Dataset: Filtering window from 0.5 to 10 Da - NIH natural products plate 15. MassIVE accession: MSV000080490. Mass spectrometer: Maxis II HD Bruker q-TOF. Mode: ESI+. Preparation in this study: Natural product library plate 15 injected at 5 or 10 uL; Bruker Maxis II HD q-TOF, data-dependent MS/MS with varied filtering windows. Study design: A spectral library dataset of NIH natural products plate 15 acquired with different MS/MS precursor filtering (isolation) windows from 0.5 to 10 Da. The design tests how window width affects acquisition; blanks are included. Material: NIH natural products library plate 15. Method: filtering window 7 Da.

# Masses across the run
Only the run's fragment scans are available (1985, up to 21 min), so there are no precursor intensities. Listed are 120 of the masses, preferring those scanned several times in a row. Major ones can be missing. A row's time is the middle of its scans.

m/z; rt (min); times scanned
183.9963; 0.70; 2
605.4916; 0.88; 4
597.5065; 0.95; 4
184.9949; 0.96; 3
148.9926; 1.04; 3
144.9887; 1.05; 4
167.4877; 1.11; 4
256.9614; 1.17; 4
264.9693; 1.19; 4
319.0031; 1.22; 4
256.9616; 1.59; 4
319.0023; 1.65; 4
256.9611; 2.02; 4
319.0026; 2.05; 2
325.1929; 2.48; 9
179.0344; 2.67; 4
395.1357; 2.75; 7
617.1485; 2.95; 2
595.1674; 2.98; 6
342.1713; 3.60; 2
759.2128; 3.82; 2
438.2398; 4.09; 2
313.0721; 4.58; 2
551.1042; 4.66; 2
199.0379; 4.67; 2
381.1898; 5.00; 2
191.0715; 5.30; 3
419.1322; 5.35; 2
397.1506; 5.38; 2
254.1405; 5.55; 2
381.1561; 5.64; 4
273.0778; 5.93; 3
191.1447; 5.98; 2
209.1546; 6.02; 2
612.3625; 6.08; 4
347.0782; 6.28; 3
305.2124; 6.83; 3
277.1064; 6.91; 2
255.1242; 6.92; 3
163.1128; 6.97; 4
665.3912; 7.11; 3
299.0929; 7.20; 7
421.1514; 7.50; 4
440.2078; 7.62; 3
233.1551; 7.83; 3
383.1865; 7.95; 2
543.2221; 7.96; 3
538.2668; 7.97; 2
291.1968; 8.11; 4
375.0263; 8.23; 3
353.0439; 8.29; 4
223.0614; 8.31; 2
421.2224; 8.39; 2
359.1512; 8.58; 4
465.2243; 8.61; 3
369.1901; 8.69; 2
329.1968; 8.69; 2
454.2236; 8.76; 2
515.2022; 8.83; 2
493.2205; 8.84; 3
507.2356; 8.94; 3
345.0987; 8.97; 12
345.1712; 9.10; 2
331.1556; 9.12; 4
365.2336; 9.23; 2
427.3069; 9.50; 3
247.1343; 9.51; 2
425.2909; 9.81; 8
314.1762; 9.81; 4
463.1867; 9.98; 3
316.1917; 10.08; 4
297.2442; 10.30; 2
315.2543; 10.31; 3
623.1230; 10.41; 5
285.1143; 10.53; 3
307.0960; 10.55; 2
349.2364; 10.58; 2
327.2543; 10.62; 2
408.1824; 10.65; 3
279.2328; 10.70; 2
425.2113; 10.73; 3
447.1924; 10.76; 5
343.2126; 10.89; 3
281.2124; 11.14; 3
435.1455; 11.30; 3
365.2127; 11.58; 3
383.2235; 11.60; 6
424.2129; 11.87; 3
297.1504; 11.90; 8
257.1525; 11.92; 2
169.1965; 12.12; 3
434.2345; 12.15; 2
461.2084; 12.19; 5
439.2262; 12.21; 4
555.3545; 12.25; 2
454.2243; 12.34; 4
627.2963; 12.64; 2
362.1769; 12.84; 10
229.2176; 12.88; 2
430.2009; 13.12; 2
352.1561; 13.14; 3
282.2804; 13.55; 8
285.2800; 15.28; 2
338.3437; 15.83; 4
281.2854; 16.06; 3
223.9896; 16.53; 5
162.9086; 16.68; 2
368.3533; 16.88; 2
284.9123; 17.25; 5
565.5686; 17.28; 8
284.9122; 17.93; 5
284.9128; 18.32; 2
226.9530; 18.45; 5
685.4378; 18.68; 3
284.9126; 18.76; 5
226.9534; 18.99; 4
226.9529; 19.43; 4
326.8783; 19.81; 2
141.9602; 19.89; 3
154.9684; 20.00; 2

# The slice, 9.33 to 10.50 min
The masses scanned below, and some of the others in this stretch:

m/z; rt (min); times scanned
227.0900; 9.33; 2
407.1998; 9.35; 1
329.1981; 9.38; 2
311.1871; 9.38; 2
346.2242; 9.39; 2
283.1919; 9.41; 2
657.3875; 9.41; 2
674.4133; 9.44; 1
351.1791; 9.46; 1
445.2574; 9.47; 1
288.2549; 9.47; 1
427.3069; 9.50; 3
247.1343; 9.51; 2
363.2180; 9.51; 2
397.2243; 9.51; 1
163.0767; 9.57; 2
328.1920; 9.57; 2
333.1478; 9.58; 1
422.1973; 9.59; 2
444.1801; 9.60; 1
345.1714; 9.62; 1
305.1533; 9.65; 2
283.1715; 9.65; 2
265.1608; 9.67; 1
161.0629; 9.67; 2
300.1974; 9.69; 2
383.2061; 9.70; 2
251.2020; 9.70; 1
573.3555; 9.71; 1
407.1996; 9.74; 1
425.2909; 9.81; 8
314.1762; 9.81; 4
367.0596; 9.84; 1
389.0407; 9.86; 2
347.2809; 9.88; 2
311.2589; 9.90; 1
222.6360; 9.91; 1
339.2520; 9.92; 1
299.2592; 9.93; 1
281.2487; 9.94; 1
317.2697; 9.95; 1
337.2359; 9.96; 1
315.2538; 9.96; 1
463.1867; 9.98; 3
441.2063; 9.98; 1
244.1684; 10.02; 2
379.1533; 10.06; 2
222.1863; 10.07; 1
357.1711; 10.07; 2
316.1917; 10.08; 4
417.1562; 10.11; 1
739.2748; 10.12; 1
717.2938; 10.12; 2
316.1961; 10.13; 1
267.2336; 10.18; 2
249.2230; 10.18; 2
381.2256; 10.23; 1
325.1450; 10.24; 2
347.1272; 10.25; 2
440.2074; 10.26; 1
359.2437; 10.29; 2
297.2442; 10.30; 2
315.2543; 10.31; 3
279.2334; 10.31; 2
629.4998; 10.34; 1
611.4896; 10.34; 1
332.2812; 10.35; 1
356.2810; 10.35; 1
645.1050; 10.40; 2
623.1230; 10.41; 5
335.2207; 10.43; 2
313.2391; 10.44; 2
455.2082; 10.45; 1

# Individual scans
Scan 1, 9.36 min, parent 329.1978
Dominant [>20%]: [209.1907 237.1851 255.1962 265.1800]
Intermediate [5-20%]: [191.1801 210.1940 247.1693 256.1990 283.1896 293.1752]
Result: C17H28O6, seen as [M+H]+. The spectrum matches 2-[(1S)-1-carboxyundecyl]-5-oxotetrahydrofuran-2-carboxylic acid, C(CCCCCCCCC)C(C(=O)O)C1(C(=O)O)CCC(=O)O1 (MSI level 2). Chain, branch and double-bond positions are not determined.
Annotated peaks:
- m/z 293.1752 C17H25O4+ (loss of 2 H2O)
- m/z 283.1896 C16H27O4+ (loss of CH2O2)
- m/z 265.1800 C16H25O3+ (loss of CH2O2 + H2O)
- m/z 255.1962 C15H27O3+ (loss of C2H2O3)
- m/z 247.1693 C16H23O2+
- m/z 237.1851 C15H25O2+ (loss of C2H4O4)
- m/z 209.1907 C14H25O+
- m/z 191.1801 C14H23+

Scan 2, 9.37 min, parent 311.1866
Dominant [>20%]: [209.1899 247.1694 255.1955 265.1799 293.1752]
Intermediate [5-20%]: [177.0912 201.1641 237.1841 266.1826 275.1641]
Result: Elutes with scan 1, and together they fit one molecule, C17H28O6, as [M+H]+ there and [M+H-H2O]+ here. The ion is then C17H27O5+.
Annotated peaks:
- m/z 293.1752 C17H25O4+ (loss of H2O)
- m/z 275.1641 C17H23O3+ (loss of 2 H2O)
- m/z 265.1799 C16H25O3+ (loss of CH2O2)
- m/z 255.1955 C15H27O3+ (loss of C2O2)
- m/z 247.1694 C16H23O2+ (loss of CH2O2 + H2O)
- m/z 237.1841 C15H25O2+ (loss of C2H2O3)
- m/z 209.1899 C14H25O+
- m/z 201.1641 C15H21+
- m/z 177.0912 C11H13O2+

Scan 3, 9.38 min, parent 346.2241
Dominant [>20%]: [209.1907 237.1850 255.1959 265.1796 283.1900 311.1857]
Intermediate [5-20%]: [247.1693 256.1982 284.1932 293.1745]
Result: Comes out with scan 1, and together they fit one molecule, C17H28O6, as [M+H]+ there and [M+NH4]+ here. C17H28O6, [M+NH4]+: 2-[(1S)-1-carboxyundecyl]-5-oxotetrahydrofuran-2-carboxylic acid or an isomer (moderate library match). CCCCCCCCCCC(C(=O)O)C1(C(=O)O)CCC(=O)O1 Branching and double-bond position are not determined by this spectrum.
Annotated peaks:
- m/z 311.1857 C17H27O5+ (loss of H2O + NH3)
- m/z 293.1745 C17H25O4+ (loss of 2 H2O + NH3)
- m/z 283.1900 C16H27O4+ (loss of CH5NO2)
- m/z 265.1796 C16H25O3+
- m/z 255.1959 C15H27O3+ (loss of C2H5NO3)
- m/z 247.1693 C16H23O2+
- m/z 237.1850 C15H25O2+
- m/z 209.1907 C14H25O+

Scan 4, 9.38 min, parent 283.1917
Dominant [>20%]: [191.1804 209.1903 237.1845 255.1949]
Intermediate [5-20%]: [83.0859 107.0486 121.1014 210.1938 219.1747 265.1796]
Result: Level 3: related to the [M+H]+ ion of 2-[(1S)-1-carboxyundecyl]-5-oxotetrahydrofuran-2-carboxylic acid, CCCCCCCCCCC(C(=O)O)C1(C(=O)O)CCC(=O)O1, with -CH2O2 (-46.0055 Da). 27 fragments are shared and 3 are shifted. That gives C16H26O4 ([M+H]+). The scaffold is a hypothesis.
Annotated peaks:
- m/z 265.1796 C16H25O3+ (loss of H2O)
- m/z 255.1949 C15H27O3+ (loss of CO)
- m/z 237.1845 C15H25O2+ (loss of CH2O2)
- m/z 219.1747 C15H23O+ (loss of CH2O2 + H2O)
- m/z 209.1903 C14H25O+ (loss of C2H2O3)
- m/z 191.1804 C14H23+ (loss of C2H4O4)
- m/z 121.1014 C9H13+
- m/z 83.0859 C6H11+

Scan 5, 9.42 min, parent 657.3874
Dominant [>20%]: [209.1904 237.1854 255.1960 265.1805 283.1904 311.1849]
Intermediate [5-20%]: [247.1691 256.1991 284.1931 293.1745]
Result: Elutes with scan 1, and together they fit one molecule, C17H28O6, as [M+H]+ there and [2M+H]+ here. That would make the ion C34H57O12+.
Annotated peaks:
- m/z 311.1849 C17H27O5+
- m/z 293.1745 C17H25O4+
- m/z 283.1904 C16H27O4+
- m/z 265.1805 C16H25O3+
- m/z 255.1960 C15H27O3+
- m/z 247.1691 C16H23O2+
- m/z 237.1854 C15H25O2+
- m/z 209.1904 C14H25O+

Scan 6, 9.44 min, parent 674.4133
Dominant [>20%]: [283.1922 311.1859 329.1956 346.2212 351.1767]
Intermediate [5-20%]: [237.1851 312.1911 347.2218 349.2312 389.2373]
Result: Elutes with scan 1, and together they fit one molecule, C17H28O6, as [M+H]+ there and [2M+NH4]+ here. The ion is then C34H60NO12+.
Annotated peaks:
- m/z 351.1767 C26H23O+
- m/z 346.2212 C17H32NO6+
- m/z 329.1956 C17H29O6+
- m/z 311.1859 C17H27O5+
- m/z 283.1922 C16H27O4+
- m/z 237.1851 C15H25O2+

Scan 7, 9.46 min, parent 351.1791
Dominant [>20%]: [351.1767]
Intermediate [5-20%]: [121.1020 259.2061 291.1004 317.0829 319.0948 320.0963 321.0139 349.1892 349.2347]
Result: Elutes with scan 1, and the two masses fit one molecule, C17H28O6, as [M+H]+ there and [M+Na]+ here. The ion is then C17H28NaO6+.

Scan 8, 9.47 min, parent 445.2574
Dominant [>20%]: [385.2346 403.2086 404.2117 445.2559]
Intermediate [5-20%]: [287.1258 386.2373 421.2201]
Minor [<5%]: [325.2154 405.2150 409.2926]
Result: Likely formula C24H38O6 ([M+Na]+, ion C24H38NaO6+). (p = 0.90).
Annotated peaks:
- m/z 445.2559 precursor
- m/z 403.2086 C21H32NaO6+ (loss of C3H6)
- m/z 385.2346 C22H34NaO4+ (loss of C2H4O2)
- m/z 287.1258 C15H20NaO4+

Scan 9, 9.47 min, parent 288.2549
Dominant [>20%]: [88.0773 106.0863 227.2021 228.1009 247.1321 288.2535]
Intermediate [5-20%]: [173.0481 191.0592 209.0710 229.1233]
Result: [M+H]+ of C16H33NO3; a weak lead is Lauryl diethanolamide, CCCCCCCCCCCC(=O)N(CCO)CCO or something close to it.

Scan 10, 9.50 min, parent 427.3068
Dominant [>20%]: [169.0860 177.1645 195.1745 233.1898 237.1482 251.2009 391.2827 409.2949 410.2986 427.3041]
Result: Ion formula C24H43O6+; adduct and structure open. (p = 0.90).
Annotated peaks:
- m/z 427.3041 precursor
- m/z 409.2949 C24H41O5+ (loss of H2O)
- m/z 251.2009 C16H27O2+
- m/z 237.1482 C14H21O3+
- m/z 233.1898 C16H25O+
- m/z 195.1745 C13H23O+
- m/z 177.1645 C13H21+
- m/z 169.0860 C9H13O3+

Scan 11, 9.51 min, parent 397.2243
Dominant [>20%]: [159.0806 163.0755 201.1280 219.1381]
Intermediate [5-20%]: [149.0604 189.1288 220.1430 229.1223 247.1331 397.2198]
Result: Best ion formula, uncertain: C21H33O7+. (p = 0.79).
Annotated peaks:
- m/z 397.2198 precursor
- m/z 247.1331 C15H19O3+
- m/z 219.1381 C14H19O2+
- m/z 201.1280 C14H17O+
- m/z 189.1288 C13H17O+
- m/z 163.0755 C10H11O2+
- m/z 159.0806 C11H11O+
- m/z 149.0604 C9H9O2+

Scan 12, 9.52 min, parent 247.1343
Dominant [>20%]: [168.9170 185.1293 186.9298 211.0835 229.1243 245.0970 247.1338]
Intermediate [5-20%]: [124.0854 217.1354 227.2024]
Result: Best ion formula, uncertain: C15H19O3+. Much of the strong signal is not assigned to this ion.

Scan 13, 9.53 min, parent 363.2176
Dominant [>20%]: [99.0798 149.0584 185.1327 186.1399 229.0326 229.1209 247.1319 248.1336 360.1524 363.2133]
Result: Formula: undetermined. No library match.

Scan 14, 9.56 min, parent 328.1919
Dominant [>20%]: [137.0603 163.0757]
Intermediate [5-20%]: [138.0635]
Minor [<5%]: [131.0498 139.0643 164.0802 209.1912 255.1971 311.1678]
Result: Best ion formula, uncertain: C20H26NO3+. (p = 0.84).
Annotated peaks:
- m/z 163.0757 C10H11O2+
- m/z 137.0603 C8H9O2+
Chance of each structure for C20H22O3 [M+NH4]+:
- 7-(4''-hydroxy-3''-methoxyphenyl)-1-phenyl-4E-heptene-3-one, COc1cc(CCC=CC(=O)CCc2ccccc2)ccc1O (0.28)
- other (0.72)

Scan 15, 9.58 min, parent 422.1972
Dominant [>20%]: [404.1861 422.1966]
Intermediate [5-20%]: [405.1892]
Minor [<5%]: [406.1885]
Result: Tentatively Linsitinib, CC1(O)CC(c2nc(-c3ccc4ccc(-c5ccccc5)nc4c3)c3c(N)nccn23)C1 (C26H23N5O, [M+H]+). (p = 0.58). Likely class: Quinolines and derivatives.
Annotated peaks:
- m/z 422.1966 precursor
- m/z 404.1861 C26H22N5+ (loss of H2O)
Chance of each structure for C26H23N5O [M+H]+:
- Linsitinib, CC1(O)CC(c2nc(-c3ccc4ccc(-c5ccccc5)nc4c3)c3c(N)nccn23)C1 (0.58)
- other (0.42)

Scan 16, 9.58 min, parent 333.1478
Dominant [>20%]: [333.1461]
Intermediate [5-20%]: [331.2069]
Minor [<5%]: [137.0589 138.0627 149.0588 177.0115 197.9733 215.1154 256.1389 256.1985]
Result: Best ion formula, uncertain: C20H22NaO3+. This ion alone may not settle the call.

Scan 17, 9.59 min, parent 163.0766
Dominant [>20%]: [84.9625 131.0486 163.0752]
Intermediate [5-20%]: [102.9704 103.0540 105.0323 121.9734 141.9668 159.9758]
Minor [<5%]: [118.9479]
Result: Neutral losses: C2H4O2 to 103.0540. Low-mass fragments fit 103.0540 C8H7+. Formula: undetermined. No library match.

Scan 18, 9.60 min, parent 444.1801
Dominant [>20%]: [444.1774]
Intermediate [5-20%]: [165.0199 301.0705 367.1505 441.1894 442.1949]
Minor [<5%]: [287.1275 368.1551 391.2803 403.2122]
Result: Comes out with scan 15, and the two masses fit one molecule, C26H23N5O, as [M+H]+ there and [M+Na]+ here. That would make the ion C26H23N5NaO+.

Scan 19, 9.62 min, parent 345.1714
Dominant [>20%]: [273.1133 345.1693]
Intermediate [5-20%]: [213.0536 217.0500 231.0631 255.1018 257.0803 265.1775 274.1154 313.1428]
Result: Likely formula C20H24O5 ([M+H]+, ion C20H25O5+). A better scan would help confirm this. (p = 0.73).
Annotated peaks:
- m/z 345.1693 precursor
- m/z 313.1428 C19H21O4+ (loss of CH4O)
- m/z 273.1133 C16H17O4+ (loss of C4H8O)
- m/z 257.0803 C15H13O4+ (loss of C5H12O)
- m/z 255.1018 C16H15O3+ (loss of C4H10O2)
- m/z 217.0500 C12H9O4+

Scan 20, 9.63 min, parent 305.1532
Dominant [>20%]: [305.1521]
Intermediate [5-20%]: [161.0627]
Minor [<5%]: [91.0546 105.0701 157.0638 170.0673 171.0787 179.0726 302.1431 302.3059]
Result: Best ion formula, uncertain: C19H22NaO2+. This ion alone may not settle the call.

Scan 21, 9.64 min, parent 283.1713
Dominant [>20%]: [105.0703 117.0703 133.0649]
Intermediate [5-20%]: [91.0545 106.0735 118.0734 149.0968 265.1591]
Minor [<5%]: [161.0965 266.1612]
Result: Likely formula C19H22O2 ([M+H]+, ion C19H23O2+). (p = 0.76).
Annotated peaks:
- m/z 265.1591 C19H21O+ (loss of H2O)
- m/z 161.0965 C11H13O+
- m/z 149.0968 C10H13O+
- m/z 133.0649 C9H9O+
- m/z 117.0703 C9H9+
- m/z 105.0703 C8H9+
- m/z 91.0545 C7H7+
Chance of each structure for C19H22O2 [M+H]+:
- 5-hydroxy-1,7-diphenylheptan-3-one, O=C(CCc1ccccc1)CC(O)CCc1ccccc1 (0.17)
- other (0.83)

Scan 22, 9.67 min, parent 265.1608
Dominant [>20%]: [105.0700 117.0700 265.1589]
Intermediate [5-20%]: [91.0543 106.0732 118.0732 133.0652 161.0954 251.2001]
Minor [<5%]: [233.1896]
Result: Appears at about the same time as scan 21, and the two masses fit one molecule, C19H22O2, as [M+H]+ there and [M+H-H2O]+ here. So this ion is probably C19H21O+.
Annotated peaks:
- m/z 265.1589 precursor
- m/z 161.0954 C11H13O+
- m/z 133.0652 C9H9O+
- m/z 117.0700 C9H9+
- m/z 105.0700 C8H9+
- m/z 91.0543 C7H7+

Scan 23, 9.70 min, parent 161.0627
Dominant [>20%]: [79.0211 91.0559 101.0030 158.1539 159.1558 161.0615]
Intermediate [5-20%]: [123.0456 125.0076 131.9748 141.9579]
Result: Formula: undetermined. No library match.

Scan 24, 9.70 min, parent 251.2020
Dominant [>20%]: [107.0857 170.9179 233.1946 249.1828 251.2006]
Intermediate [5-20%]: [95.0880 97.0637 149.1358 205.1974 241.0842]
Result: Ion formula C16H27O2+; adduct and structure open.

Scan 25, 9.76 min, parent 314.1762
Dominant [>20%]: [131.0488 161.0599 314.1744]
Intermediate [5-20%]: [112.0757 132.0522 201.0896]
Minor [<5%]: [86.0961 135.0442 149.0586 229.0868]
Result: Ion formula C19H24NO3+; adduct and structure open. (p = 0.99). Likely class: Benzodioxoles.
Annotated peaks:
- m/z 314.1744 precursor
- m/z 229.0868 C14H13O3+ (loss of C5H11N)
- m/z 161.0599 C10H9O2+
- m/z 135.0442 C8H7O2+
- m/z 131.0488 C9H7O+
- m/z 112.0757 C6H10NO+
- m/z 86.0961 C5H12N+

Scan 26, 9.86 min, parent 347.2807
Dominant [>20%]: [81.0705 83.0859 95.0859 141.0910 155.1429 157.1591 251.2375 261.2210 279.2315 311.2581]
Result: Likely formula C19H38O5 ([M+H]+, ion C19H39O5+). (p = 0.99). Likely class: Fatty Acyls.
Annotated peaks:
- m/z 311.2581 C19H35O3+ (loss of 2 H2O)
- m/z 279.2315 C18H31O2+
- m/z 261.2210 C18H29O+
- m/z 251.2375 C17H31O+
- m/z 157.1591 C10H21O+
- m/z 155.1429 C10H19O+
- m/z 141.0910 C8H13O2+
- m/z 95.0859 C7H11+
- m/z 83.0859 C6H11+
- m/z 81.0705 C6H9+

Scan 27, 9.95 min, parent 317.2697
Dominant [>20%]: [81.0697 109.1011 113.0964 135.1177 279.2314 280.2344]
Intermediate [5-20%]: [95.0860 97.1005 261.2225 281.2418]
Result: Likely formula C18H36O4 ([M+H]+, ion C18H37O4+). (p = 0.98). Likely class: Fatty Acyls.
Annotated peaks:
- m/z 135.1177 C10H15+
- m/z 113.0964 C7H13O+
- m/z 109.1011 C8H13+
- m/z 97.1005 C7H13+
- m/z 95.0860 C7H11+
- m/z 81.0697 C6H9+
Chance of each structure for C18H36O4 [M+H]+:
- 9,10-Dihydroxystearic acid, CCCCCCCCC(O)C(O)CCCCCCCC(=O)O (0.07)
- 2,12-dihydroxyoctadecanoic acid, CCCCCCC(O)CCCCCCCCCC(O)C(=O)O (0.05)
- 10,11-dihydroxy stearic acid, CCCCCCCC(O)C(O)CCCCCCCCC(=O)O (0.03)
- other (0.85)

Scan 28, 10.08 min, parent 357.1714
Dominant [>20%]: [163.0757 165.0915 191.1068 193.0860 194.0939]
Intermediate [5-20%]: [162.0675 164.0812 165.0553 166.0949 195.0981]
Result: Tentatively C=CCc1ccc(OC(C)C(=O)c2ccc(OC)c(OC)c2)c(OC)c1 (C21H24O5, [M+H]+). (p = 0.56). Likely class: Organooxygen compounds.
Annotated peaks:
- m/z 194.0939 C11H14O3+•
- m/z 193.0860 C11H13O3+
- m/z 191.1068 C12H15O2+
- m/z 165.0915 C10H13O2+
- m/z 165.0553 C9H9O3+
- m/z 163.0757 C10H11O2+
Chance of each structure for C21H24O5 [M+H]+:
- C=CCc1ccc(OC(C)C(=O)c2ccc(OC)c(OC)c2)c(OC)c1 (0.56)
- other (0.44)

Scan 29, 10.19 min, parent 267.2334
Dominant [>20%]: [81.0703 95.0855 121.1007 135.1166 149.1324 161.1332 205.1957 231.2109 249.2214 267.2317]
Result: Ion formula C17H31O2+; adduct and structure open. (p = 0.99).
Annotated peaks:
- m/z 267.2317 precursor
- m/z 249.2214 C17H29O+ (loss of H2O)
- m/z 231.2109 C17H27+ (loss of 2 H2O)
- m/z 205.1957 C15H25+ (loss of C2H6O2)
- m/z 149.1324 C11H17+
- m/z 135.1166 C10H15+
- m/z 121.1007 C9H13+
- m/z 95.0855 C7H11+
- m/z 81.0703 C6H9+

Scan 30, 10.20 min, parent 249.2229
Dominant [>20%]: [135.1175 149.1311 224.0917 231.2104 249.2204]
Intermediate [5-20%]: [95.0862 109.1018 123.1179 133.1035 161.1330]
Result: Ion formula C17H29O+; adduct and structure open. (p = 0.97).
Annotated peaks:
- m/z 249.2204 precursor
- m/z 231.2104 C17H27+ (loss of H2O)
- m/z 161.1330 C12H17+ (loss of C5H12O)
- m/z 135.1175 C10H15+
- m/z 123.1179 C9H15+
- m/z 109.1018 C8H13+
- m/z 95.0862 C7H11+

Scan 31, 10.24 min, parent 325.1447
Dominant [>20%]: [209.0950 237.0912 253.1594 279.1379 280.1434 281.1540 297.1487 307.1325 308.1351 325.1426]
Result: Ion formula C20H21O4+; adduct and structure open. (p = 0.99).
Annotated peaks:
- m/z 325.1426 precursor
- m/z 307.1325 C20H19O3+ (loss of H2O)
- m/z 297.1487 C19H21O3+ (loss of CO)
- m/z 281.1540 C19H21O2+ (loss of CO2)
- m/z 279.1379 C19H19O2+ (loss of CH2O2)
- m/z 253.1594 C18H21O+ (loss of C2O3)
- m/z 237.0912 C16H13O2+ (loss of C4H8O2)

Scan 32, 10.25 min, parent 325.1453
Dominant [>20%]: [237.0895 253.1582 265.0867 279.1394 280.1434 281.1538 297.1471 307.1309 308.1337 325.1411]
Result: Neutral losses: CO2 to 281.1538, CH2O2 to 279.1394. Formula: undetermined. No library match.

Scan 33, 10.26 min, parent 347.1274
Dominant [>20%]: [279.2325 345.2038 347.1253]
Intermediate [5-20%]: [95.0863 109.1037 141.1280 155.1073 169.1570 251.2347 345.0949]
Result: Ion formula C20H20NaO4+; adduct and structure open. This ion alone may not settle the call.

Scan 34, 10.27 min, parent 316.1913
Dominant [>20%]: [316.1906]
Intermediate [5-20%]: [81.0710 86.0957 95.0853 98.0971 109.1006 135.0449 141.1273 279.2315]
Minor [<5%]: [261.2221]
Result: Likely formula C19H25NO3 ([M+H]+, ion C19H26NO3+). (p = 0.76).
Annotated peaks:
- m/z 316.1906 precursor
- m/z 141.1273 C9H17O+
- m/z 135.0449 C8H7O2+
- m/z 109.1006 C8H13+
- m/z 98.0971 C6H12N+
- m/z 95.0853 C7H11+
- m/z 86.0957 C5H12N+
- m/z 81.0710 C6H9+

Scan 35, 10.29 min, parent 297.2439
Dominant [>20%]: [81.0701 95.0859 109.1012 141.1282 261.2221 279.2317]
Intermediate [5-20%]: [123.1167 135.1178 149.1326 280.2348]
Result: Ion formula C18H33O3+; adduct and structure open. (p = 1.00).
Annotated peaks:
- m/z 279.2317 C18H31O2+ (loss of H2O)
- m/z 261.2221 C18H29O+ (loss of 2 H2O)
- m/z 149.1326 C11H17+
- m/z 141.1282 C9H17O+
- m/z 135.1178 C10H15+
- m/z 123.1167 C9H15+
- m/z 109.1012 C8H13+
- m/z 95.0859 C7H11+
- m/z 81.0701 C6H9+

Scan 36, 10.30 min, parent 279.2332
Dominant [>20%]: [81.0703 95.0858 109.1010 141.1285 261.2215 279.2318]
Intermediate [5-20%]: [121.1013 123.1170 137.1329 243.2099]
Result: Ion formula C18H31O2+; adduct and structure open. (p = 1.00).
Annotated peaks:
- m/z 279.2318 precursor
- m/z 261.2215 C18H29O+ (loss of H2O)
- m/z 243.2099 C18H27+ (loss of 2 H2O)
- m/z 141.1285 C9H17O+
- m/z 137.1329 C10H17+
- m/z 123.1170 C9H15+
- m/z 121.1013 C9H13+
- m/z 109.1010 C8H13+
- m/z 95.0858 C7H11+
- m/z 81.0703 C6H9+

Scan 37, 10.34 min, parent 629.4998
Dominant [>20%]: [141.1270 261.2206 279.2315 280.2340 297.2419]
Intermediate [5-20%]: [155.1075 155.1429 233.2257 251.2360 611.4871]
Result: Ion formula C36H69O8+; adduct and structure open. (p = 0.97).
Annotated peaks:
- m/z 611.4871 C36H67O7+ (loss of H2O)
- m/z 297.2419 C18H33O3+
- m/z 279.2315 C18H31O2+
- m/z 261.2206 C18H29O+
- m/z 251.2360 C17H31O+
- m/z 233.2257 C17H29+
- m/z 155.1429 C10H19O+
- m/z 155.1075 C9H15O2+
- m/z 141.1270 C9H17O+

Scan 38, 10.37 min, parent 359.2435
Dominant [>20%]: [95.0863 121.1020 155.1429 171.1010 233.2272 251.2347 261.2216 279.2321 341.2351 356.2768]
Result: Likely formula C19H34O6 ([M+H]+, ion C19H35O6+). (p = 0.78).
Annotated peaks:
- m/z 341.2351 C19H33O5+ (loss of H2O)
- m/z 279.2321 C18H31O2+ (loss of CH4O4)
- m/z 261.2216 C18H29O+
- m/z 233.2272 C17H29+
- m/z 171.1010 C9H15O3+
- m/z 155.1429 C10H19O+
- m/z 121.1020 C9H13+
- m/z 95.0863 C7H11+

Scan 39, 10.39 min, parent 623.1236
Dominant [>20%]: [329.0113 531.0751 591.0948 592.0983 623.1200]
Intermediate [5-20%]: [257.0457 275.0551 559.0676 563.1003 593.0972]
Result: Neutral losses: CH4O to 591.0948, C2H4O2 to 563.1003. Formula: undetermined. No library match.

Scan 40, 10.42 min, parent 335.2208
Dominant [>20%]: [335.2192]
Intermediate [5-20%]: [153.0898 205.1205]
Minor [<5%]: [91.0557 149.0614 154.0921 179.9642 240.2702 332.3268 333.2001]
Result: Best ion formula, uncertain: C18H32NaO4+. A better scan would help confirm this. (p = 0.83).
Annotated peaks:
- m/z 335.2192 precursor
- m/z 205.1205 C11H18NaO2+
- m/z 153.0898 C7H14NaO2+

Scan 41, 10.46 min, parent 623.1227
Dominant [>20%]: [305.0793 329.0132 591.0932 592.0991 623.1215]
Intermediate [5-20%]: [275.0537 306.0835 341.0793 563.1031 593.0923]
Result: Neutral losses: CH4O to 591.0932, C2H4O2 to 563.1031. Formula: undetermined. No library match.

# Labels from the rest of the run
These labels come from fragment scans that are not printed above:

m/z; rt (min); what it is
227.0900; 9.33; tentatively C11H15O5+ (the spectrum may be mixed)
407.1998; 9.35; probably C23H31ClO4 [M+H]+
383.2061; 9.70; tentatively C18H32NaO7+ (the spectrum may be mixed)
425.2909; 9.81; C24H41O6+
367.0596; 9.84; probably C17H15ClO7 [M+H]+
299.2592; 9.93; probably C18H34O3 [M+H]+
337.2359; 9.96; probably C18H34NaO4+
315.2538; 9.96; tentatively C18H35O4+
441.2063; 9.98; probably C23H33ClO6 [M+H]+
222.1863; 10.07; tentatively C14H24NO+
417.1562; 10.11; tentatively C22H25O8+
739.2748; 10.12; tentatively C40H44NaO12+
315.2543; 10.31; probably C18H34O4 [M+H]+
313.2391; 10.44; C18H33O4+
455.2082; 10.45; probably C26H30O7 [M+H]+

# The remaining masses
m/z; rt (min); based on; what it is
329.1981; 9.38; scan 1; putatively 2-[(1S)-1-carboxyundecyl]-5-oxotetrahydrofuran-2-carboxylic acid or an isomer, C17H28O6 [M+H]+
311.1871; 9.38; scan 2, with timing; probably [M+H-H2O]+ of the molecule that gives 329.1981 (C17H28O6)
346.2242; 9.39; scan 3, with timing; probably [M+NH4]+ of the molecule that gives 329.1981 (C17H28O6)
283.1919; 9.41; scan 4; probably C16H26O4 [M+H]+
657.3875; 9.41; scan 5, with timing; probably [2M+H]+ of the molecule that gives 329.1981 (C17H28O6)
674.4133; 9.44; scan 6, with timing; probably [2M+NH4]+ of the molecule that gives 329.1981 (C17H28O6)
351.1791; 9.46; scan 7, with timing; probably [M+Na]+ of the molecule that gives 329.1981 (C17H28O6)
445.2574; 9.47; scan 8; probably C24H38O6 [M+Na]+
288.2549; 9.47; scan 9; tentatively Lauryl diethanolamide or an isomer, C16H33NO3 [M+H]+, usually a lab contaminant
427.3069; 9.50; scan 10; C24H43O6+
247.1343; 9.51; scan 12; tentatively C15H19O3+ (the spectrum may be mixed)
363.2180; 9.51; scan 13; no label
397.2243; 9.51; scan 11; tentatively C21H33O7+
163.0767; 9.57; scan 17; no label
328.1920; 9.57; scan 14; tentatively C20H26NO3+
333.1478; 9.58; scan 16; tentatively C20H22NaO3+
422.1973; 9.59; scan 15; tentatively Linsitinib, C26H23N5O [M+H]+
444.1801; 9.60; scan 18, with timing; probably [M+Na]+ of the molecule that gives 422.1973 (tentatively Linsitinib)
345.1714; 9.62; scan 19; probably C20H24O5 [M+H]+
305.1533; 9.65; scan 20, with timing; probably [M+Na]+ of the molecule that gives 283.1715 (C19H22O2)
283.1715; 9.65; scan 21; probably C19H22O2 [M+H]+
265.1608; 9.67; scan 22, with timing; probably [M+H-H2O]+ of the molecule that gives 283.1715 (C19H22O2)
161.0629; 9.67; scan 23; no label
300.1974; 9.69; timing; probably [M+NH4]+ of the molecule that gives 283.1715 (C19H22O2)
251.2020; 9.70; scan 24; probably C16H27O2+
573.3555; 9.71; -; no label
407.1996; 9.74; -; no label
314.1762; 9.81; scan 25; C19H24NO3+
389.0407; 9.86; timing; probably [M+Na]+ of the molecule that gives 367.0596 (C17H15ClO7)
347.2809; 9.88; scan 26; probably C19H38O5 [M+H]+
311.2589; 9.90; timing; probably [M+H-2H2O]+ of the molecule that gives 347.2809 (C19H38O5)
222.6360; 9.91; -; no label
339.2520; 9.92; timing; probably [M+Na]+ of the molecule that gives 317.2697 (C18H36O4)
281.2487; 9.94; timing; probably [M+H-2H2O]+ of the molecule that gives 317.2697 (C18H36O4)
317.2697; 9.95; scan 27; probably C18H36O4 [M+H]+
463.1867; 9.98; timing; probably [M+Na]+ of the molecule that gives 441.2063 (C23H33ClO6)
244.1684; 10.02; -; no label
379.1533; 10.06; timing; probably [M+Na]+ of the molecule that gives 357.1711 (tentatively C=CCc1ccc(OC(C)C(=O)c2ccc(OC)c(OC)c2)c(OC)c1)
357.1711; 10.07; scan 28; tentatively C=CCc1ccc(OC(C)C(=O)c2ccc(OC)c(OC)c2)c(OC)c1, C21H24O5 [M+H]+
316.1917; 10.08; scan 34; probably C19H25NO3 [M+H]+
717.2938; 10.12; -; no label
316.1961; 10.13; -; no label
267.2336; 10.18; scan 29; C17H31O2+
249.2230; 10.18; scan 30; C17H29O+
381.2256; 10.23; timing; probably [M+Na]+ of the molecule that gives 359.2437 (C19H34O6)
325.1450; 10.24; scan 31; C20H21O4+
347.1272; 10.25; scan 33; probably C20H20NaO4+
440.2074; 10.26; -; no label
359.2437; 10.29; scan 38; probably C19H34O6 [M+H]+
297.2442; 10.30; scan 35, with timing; probably [M+H-H2O]+ of the molecule that gives 315.2543 (C18H34O4)
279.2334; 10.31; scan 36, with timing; probably [M+H-2H2O]+ of the molecule that gives 315.2543 (C18H34O4)
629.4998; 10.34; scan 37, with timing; probably [2M+H]+ of the molecule that gives 315.2543 (C18H34O4)
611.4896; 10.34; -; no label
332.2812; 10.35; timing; probably [M+NH4]+ of the molecule that gives 315.2543 (C18H34O4)
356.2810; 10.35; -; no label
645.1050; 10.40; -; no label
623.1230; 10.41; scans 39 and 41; no label
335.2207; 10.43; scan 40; tentatively C18H32NaO4+

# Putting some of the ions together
- At 9.38 min, 6 masses probably come from one molecule, putatively 2-[(1S)-1-carboxyundecyl]-5-oxotetrahydrofuran-2-carboxylic acid or an isomer (C17H28O6): 329.1981 [M+H]+, 351.1791 [M+Na]+, 346.2242 [M+NH4]+, 311.1871 [M+H-H2O]+, 657.3875 [2M+H]+ and 674.4133 [2M+NH4]+.
- At 9.59 min, 2 masses probably come from one molecule, tentatively Linsitinib (C26H23N5O): 422.1973 [M+H]+ and 444.1801 [M+Na]+.
- At 9.65 min, 4 masses probably come from one molecule, C19H22O2: 283.1715 [M+H]+, 305.1533 [M+Na]+, 300.1974 [M+NH4]+ and 265.1608 [M+H-H2O]+.
- At 9.84 min, 2 masses probably come from one molecule, C17H15ClO7: 367.0596 [M+H]+ and 389.0407 [M+Na]+.
- At 9.88 min, 2 masses probably come from one molecule, C19H38O5: 347.2809 [M+H]+ and 311.2589 [M+H-2H2O]+.
- At 9.95 min, 3 masses probably come from one molecule, C18H36O4: 317.2697 [M+H]+, 339.2520 [M+Na]+ and 281.2487 [M+H-2H2O]+.
- At 9.98 min, 2 masses probably come from one molecule, C23H33ClO6: 441.2063 [M+H]+ and 463.1867 [M+Na]+.
- At 10.07 min, 2 masses probably come from one molecule, tentatively C=CCc1ccc(OC(C)C(=O)c2ccc(OC)c(OC)c2)c(OC)c1 (C21H24O5): 357.1711 [M+H]+ and 379.1533 [M+Na]+.
- At 10.29 min, 2 masses probably come from one molecule, C19H34O6: 359.2437 [M+H]+ and 381.2256 [M+Na]+.
- At 10.31 min, 5 masses probably come from one molecule, C18H34O4: 315.2543 [M+H]+, 332.2812 [M+NH4]+, 297.2442 [M+H-H2O]+, 279.2334 [M+H-2H2O]+ and 629.4998 [2M+H]+.